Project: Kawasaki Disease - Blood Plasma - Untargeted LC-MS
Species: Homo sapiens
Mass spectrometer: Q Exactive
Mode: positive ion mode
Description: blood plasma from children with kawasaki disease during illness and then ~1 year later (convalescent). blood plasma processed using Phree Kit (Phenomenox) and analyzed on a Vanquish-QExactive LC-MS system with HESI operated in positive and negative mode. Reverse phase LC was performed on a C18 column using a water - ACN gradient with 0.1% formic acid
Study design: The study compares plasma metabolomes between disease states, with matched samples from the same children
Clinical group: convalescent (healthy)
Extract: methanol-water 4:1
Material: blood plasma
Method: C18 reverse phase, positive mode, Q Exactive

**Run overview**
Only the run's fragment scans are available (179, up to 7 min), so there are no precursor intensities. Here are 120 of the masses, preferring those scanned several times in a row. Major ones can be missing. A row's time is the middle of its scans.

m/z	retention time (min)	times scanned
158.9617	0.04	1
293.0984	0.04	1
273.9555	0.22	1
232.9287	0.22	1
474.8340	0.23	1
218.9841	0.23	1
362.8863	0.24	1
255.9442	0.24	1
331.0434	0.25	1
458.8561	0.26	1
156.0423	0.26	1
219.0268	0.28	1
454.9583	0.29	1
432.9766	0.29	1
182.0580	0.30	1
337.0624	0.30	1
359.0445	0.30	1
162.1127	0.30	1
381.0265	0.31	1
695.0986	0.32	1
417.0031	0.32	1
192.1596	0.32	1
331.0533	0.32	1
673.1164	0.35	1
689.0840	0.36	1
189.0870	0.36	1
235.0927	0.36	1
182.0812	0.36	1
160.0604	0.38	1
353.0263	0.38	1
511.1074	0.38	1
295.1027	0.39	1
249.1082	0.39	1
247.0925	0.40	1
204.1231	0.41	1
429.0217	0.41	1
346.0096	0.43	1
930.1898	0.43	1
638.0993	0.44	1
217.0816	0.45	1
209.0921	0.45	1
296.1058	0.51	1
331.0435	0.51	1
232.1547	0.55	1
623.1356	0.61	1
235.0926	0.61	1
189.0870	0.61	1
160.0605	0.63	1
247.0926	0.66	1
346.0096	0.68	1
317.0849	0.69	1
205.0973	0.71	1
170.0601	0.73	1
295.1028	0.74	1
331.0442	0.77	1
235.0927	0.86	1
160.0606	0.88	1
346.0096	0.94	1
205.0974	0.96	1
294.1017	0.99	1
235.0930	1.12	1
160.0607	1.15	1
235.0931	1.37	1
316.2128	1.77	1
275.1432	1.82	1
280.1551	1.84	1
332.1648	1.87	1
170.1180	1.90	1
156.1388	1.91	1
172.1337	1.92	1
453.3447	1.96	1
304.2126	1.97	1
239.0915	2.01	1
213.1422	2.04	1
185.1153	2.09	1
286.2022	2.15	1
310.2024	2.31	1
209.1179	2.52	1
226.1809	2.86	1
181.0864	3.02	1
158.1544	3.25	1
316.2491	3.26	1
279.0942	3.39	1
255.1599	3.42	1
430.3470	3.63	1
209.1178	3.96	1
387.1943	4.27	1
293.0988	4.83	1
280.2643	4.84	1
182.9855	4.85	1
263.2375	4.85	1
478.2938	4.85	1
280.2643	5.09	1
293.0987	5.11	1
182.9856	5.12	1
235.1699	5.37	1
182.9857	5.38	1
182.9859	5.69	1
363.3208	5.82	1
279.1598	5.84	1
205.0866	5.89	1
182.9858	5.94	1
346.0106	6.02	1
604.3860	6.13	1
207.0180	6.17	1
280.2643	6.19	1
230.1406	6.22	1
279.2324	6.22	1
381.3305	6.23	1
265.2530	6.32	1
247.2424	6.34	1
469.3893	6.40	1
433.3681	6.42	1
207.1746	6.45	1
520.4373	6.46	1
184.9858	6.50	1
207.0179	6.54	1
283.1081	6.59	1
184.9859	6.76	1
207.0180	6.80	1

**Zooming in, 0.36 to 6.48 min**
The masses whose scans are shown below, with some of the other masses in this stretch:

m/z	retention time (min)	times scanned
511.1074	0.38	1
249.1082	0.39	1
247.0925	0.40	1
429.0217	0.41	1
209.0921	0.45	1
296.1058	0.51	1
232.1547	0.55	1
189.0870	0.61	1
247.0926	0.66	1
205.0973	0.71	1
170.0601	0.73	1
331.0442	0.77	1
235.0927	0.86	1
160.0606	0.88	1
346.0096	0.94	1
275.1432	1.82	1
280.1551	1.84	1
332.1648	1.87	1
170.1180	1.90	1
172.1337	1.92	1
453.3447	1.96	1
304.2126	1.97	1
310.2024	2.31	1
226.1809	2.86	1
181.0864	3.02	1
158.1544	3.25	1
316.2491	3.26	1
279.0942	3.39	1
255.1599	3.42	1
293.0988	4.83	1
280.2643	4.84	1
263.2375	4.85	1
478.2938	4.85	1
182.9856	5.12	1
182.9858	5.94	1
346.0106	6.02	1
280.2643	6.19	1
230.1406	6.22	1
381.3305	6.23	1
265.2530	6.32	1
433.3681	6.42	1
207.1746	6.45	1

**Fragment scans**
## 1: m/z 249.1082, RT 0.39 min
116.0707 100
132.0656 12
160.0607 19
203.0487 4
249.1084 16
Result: Ion C9H17N2O6+, likely [M+H]+ of C9H16N2O6; structure open. Estimated probability 1.00.
Candidates for C9H16N2O6 [M+H]+, with the chance of each:
  2-[2-[bis(carboxymethyl)amino]ethyl-methylamino]acetic acid, CN(CCN(CC(=O)O)CC(=O)O)CC(=O)O (0.49)
  CC(NCCN(CC(=O)O)CC(=O)O)C(=O)O (in silico) (0.06)
  other (0.45)
Annotated peaks:
  116.0707 = C5H10NO2+
  132.0656 = C5H10NO3+
  160.0607 = C6H10NO4+ loss of C3H7NO2
  249.1084 = C9H17N2O6+ (precursor)

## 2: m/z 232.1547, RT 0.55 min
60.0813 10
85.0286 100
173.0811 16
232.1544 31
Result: Lipid CAR 4:0 (C11H22NO4, [M]+), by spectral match. The spectrum gives chain length, not branching or attachment site.
Annotated peaks:
  60.0813 = C3H10N+
  85.0286 = C4H5O2+
  173.0811 = C8H13O4+ loss of C3H9N
  232.1544 = C11H22NO4+ (precursor)

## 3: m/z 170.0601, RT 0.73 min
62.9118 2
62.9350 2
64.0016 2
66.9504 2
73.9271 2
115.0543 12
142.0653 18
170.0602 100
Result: Composition C11H8NO+; not identified further. Estimated probability 1.00.
Annotated peaks:
  115.0543 = C9H7+ loss of C2HNO
  142.0653 = C10H8N+ loss of CO
  170.0602 = C11H8NO+ (precursor)

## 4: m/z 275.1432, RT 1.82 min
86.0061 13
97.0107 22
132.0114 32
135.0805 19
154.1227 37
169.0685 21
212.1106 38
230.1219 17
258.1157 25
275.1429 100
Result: Ion C12H23N2O3S+, likely [M+H]+ of C12H22N2O3S; structure open. Estimated probability 0.81.
Candidates for C12H22N2O3S [M+H]+, with the chance of each:
  NC(=O)CCCCCCCC1NC(C(=O)O)CS1 (in silico) (0.13)
  other (0.87)
Annotated peaks:
  86.0061 = C3H4NS+
  97.0107 = C5H5S+
  132.0114 = C4H6NO2S+
  135.0805 = C9H11O+
  154.1227 = C9H16NO+
  169.0685 = C9H13OS+
  212.1106 = C11H18NOS+ loss of CH5NO2
  230.1219 = C11H20NO2S+ loss of CH3NO
  258.1157 = C12H20NO3S+ loss of NH3
  275.1429 = C12H23N2O3S+ (precursor)

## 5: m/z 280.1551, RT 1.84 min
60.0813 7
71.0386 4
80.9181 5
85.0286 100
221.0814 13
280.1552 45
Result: Composition C15H22NO4+; not identified further. Estimated probability 1.00.
Annotated peaks:
  60.0813 = C3H10N+
  85.0286 = C4H5O2+
  221.0814 = C12H13O4+ loss of C3H9N
  280.1552 = C15H22NO4+ (precursor)

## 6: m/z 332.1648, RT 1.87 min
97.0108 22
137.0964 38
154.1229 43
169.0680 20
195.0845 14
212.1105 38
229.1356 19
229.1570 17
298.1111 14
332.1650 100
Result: C14H26N3O4S+ fits the precursor's mass; [M+H]+ of C14H25N3O4S. Structure not assigned.
Annotated peaks:
  97.0108 = C5H5S+
  137.0964 = C9H13O+
  154.1229 = C9H16NO+
  169.0680 = C9H13OS+
  195.0845 = C11H15OS+
  212.1105 = C11H18NOS+
  229.1570 = C14H19N3+•
  332.1650 = C14H26N3O4S+ (precursor)

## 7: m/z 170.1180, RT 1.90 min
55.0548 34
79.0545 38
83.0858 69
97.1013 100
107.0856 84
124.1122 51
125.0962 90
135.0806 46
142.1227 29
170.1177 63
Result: Composition C9H16NO2+; not identified further. Estimated probability 1.00.
Candidates for C9H17NO3 [M+H-H2O]+, with the chance of each:
  9-amino-9-oxononanoic acid, NC(=O)CCCCCCCC(=O)O (0.10)
  other (0.90)
Annotated peaks:
  55.0548 = C4H7+
  79.0545 = C6H7+ loss of C3H9NO2
  83.0858 = C6H11+ loss of C3H5NO2
  97.1013 = C7H13+ loss of C2H3NO2
  107.0856 = C8H11+ loss of CH5NO2
  124.1122 = C8H14N+ loss of CH2O2
  125.0962 = C8H13O+ loss of CH3NO
  135.0806 = C9H11O+ loss of H2O + NH3
  142.1227 = C8H16NO+ loss of CO
  170.1177 = C9H16NO2+ (precursor)

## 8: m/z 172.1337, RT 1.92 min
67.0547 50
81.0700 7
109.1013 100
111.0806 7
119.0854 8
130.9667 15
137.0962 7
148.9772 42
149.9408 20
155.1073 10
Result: Ion C9H18NO2+, likely [M+NH4]+ of C9H14O2; structure open. Estimated probability 0.92.
Annotated peaks:
  67.0547 = C5H7+
  81.0700 = C6H9+ loss of C3H9NO2
  109.1013 = C8H13+ loss of CH5NO2
  111.0806 = C7H11O+ loss of C2H7NO
  119.0854 = C9H11+ loss of 2 H2O + NH3
  137.0962 = C9H13O+ loss of H2O + NH3
  155.1073 = C9H15O2+ loss of NH3

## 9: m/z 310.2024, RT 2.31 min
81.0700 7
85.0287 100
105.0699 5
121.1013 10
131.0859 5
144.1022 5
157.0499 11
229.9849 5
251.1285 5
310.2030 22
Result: [M+H]+ of CAR 10:3, C17H27NO4 (rule-based lipid annotation).
Annotated peaks:
  81.0700 = C6H9+
  85.0287 = C4H5O2+
  105.0699 = C8H9+
  121.1013 = C9H13+
  131.0859 = C10H11+
  144.1022 = C7H14NO2+
  157.0499 = C7H9O4+
  251.1285 = C14H19O4+ loss of C3H9N
  310.2030 = C17H28NO4+ (precursor)

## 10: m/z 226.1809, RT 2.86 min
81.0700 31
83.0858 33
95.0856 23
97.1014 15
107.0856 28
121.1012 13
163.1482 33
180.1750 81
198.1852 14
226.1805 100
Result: Composition C13H24NO2+; not identified further. Estimated probability 1.00.
Candidates, with the chance of each:
  13-amino-13-oxotridecanoic acid, NC(=O)CCCCCCCCCCCC(=O)O as [M+H-H2O]+ (in silico) (0.09)
  azacyclotetradecane-2,14-dione, O=C1CCCCCCCCCCCC(=O)N1 as [M+H]+ (0.03)
  12-(methylamino)-12-oxododecanoic acid, CNC(=O)CCCCCCCCCCC(=O)O as [M+H-H2O]+ (0.03)
  other (0.85)
Annotated peaks:
  81.0700 = C6H9+
  83.0858 = C6H11+
  95.0856 = C7H11+
  97.1014 = C7H13+
  107.0856 = C8H11+
  121.1012 = C9H13+
  163.1482 = C12H19+ loss of CH5NO2
  180.1750 = C12H22N+ loss of CH2O2
  198.1852 = C12H24NO+ loss of CO
  226.1805 = C13H24NO2+ (precursor)

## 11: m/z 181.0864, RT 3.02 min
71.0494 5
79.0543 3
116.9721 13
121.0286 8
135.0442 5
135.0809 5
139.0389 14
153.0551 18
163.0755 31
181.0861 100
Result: Ion C10H13O3+, likely [M+H]+ of C10H12O3; structure open. Estimated probability 0.97.
Candidates for C10H12O3 [M+H]+, with the chance of each:
  1-(2,4-Dihydroxyphenyl)-1-butanone, CCCC(=O)c1ccc(O)cc1O (0.44)
  CC(C)C(=O)c1ccc(O)c(O)c1 (0.04)
  other (0.52)
Annotated peaks:
  71.0494 = C4H7O+
  79.0543 = C6H7+
  121.0286 = C7H5O2+ loss of C3H8O
  135.0442 = C8H7O2+ loss of C2H6O
  135.0809 = C9H11O+ loss of CH2O2
  139.0389 = C7H7O3+ loss of C3H6
  153.0551 = C8H9O3+ loss of C2H4
  163.0755 = C10H11O2+ loss of H2O
  181.0861 = C10H13O3+ (precursor)

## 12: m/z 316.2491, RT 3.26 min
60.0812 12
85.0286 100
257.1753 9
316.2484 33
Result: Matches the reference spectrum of CAR 10:0: C17H33NO4, ion [M+H]+.
Annotated peaks:
  60.0812 = C3H10N+
  85.0286 = C4H5O2+
  257.1753 = C14H25O4+ loss of C3H9N
  316.2484 = C17H34NO4+ (precursor)

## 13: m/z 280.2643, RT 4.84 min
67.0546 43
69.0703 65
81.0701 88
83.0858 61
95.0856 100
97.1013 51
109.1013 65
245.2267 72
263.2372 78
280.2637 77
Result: Tentatively the lipid FA 18:2 amide (C18H33NO, [M+H]+). Estimated probability 0.66.
Annotated peaks:
  67.0546 = C5H7+
  69.0703 = C5H9+
  81.0701 = C6H9+
  83.0858 = C6H11+
  95.0856 = C7H11+
  97.1013 = C7H13+
  109.1013 = C8H13+
  245.2267 = C18H29+ loss of H2O + NH3
  263.2372 = C18H31O+ loss of NH3
  280.2637 = C18H34NO+ (precursor)

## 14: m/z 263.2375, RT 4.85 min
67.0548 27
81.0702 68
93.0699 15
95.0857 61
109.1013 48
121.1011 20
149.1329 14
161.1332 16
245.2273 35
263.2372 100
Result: Comes out with scan 13, and together they fit one molecule, C18H33NO, as [M+H]+ there and [M+H-NH3]+ here. The ion is then C18H31O+.
Annotated peaks:
  67.0548 = C5H7+
  81.0702 = C6H9+
  93.0699 = C7H9+
  95.0857 = C7H11+
  109.1013 = C8H13+
  121.1011 = C9H13+
  149.1329 = C11H17+
  161.1332 = C12H17+
  245.2273 = C18H29+ loss of H2O
  263.2372 = C18H31O+ (precursor)

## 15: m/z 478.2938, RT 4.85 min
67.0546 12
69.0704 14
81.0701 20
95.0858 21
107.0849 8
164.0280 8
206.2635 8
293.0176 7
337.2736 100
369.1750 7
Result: Level 3: LPE 18:2 | C23H44NO7P | [M+H]+.
Annotated peaks:
  67.0546 = C5H7+
  69.0704 = C5H9+
  81.0701 = C6H9+
  95.0858 = C7H11+
  107.0849 = C8H11+
  337.2736 = C21H37O3+

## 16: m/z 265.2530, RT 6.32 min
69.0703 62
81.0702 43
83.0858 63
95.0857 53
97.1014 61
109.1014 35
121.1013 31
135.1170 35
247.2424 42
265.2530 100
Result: Composition C18H33O+; not identified further. Estimated probability 1.00.
Annotated peaks:
  69.0703 = C5H9+
  81.0702 = C6H9+
  83.0858 = C6H11+
  95.0857 = C7H11+
  97.1014 = C7H13+
  109.1014 = C8H13+
  121.1013 = C9H13+
  135.1170 = C10H15+
  247.2424 = C18H31+ loss of H2O
  265.2530 = C18H33O+ (precursor)

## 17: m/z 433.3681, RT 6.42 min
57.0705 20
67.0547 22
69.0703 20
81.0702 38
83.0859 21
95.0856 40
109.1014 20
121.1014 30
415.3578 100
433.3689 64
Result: Composition C28H49O3+; not identified further. Estimated probability 0.99.
Annotated peaks:
  57.0705 = C4H9+
  67.0547 = C5H7+
  69.0703 = C5H9+
  81.0702 = C6H9+
  83.0859 = C6H11+
  95.0856 = C7H11+
  109.1014 = C8H13+
  121.1014 = C9H13+
  415.3578 = C28H47O2+ loss of H2O
  433.3689 = C28H49O3+ (precursor)

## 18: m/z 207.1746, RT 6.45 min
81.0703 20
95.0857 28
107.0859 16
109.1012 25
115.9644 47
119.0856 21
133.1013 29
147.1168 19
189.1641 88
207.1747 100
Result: Composition C14H23O+; not identified further. Estimated probability 1.00.
Annotated peaks:
  81.0703 = C6H9+
  95.0857 = C7H11+
  107.0859 = C8H11+
  109.1012 = C8H13+ loss of C6H10O
  119.0856 = C9H11+ loss of C5H12O
  133.1013 = C10H13+ loss of C4H10O
  147.1168 = C11H15+ loss of C3H8O
  189.1641 = C14H21+ loss of H2O
  207.1747 = C14H23O+ (precursor)

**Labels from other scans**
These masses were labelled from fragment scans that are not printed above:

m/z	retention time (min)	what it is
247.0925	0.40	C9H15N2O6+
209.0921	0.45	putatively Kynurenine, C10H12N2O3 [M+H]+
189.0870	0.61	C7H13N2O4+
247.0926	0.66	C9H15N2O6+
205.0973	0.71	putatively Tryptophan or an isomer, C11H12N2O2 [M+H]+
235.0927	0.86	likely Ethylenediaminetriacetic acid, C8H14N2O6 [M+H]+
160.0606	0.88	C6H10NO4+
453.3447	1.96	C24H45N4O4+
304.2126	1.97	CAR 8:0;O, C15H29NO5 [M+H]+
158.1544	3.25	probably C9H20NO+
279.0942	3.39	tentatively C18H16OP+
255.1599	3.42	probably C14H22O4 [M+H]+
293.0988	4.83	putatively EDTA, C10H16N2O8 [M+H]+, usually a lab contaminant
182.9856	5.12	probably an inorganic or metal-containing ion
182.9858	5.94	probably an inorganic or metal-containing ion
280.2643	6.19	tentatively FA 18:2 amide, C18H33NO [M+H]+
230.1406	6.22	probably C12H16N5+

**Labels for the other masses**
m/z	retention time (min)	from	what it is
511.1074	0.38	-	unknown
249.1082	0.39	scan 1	probably C9H16N2O6 [M+H]+
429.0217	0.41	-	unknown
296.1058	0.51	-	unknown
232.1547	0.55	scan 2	putatively CAR 4:0, C11H22NO4 [M]+
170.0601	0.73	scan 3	C11H8NO+
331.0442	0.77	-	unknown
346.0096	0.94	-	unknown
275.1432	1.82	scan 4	probably C12H22N2O3S [M+H]+
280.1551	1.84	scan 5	C15H22NO4+
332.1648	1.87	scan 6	probably C14H25N3O4S [M+H]+
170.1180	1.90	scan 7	C9H16NO2+
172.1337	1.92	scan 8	probably C9H14O2 [M+NH4]+
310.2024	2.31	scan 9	CAR 10:3, C17H27NO4 [M+H]+
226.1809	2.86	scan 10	C13H24NO2+
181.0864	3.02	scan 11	probably C10H12O3 [M+H]+
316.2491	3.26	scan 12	putatively CAR 10:0, C17H33NO4 [M+H]+
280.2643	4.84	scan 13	tentatively FA 18:2 amide, C18H33NO [M+H]+
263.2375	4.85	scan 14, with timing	probably [M+H-NH3]+ of the molecule that gives 280.2643 (tentatively FA 18:2 amide)
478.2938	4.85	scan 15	LPE 18:2, C23H44NO7P [M+H]+
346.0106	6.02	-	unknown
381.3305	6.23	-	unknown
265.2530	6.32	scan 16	C18H33O+
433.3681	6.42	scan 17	C28H49O3+
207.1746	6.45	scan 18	C14H23O+

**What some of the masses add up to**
- At 4.84 min, 2 masses probably come from one molecule, tentatively FA 18:2 amide (C18H33NO): 280.2643 [M+H]+ and 263.2375 [M+H-NH3]+.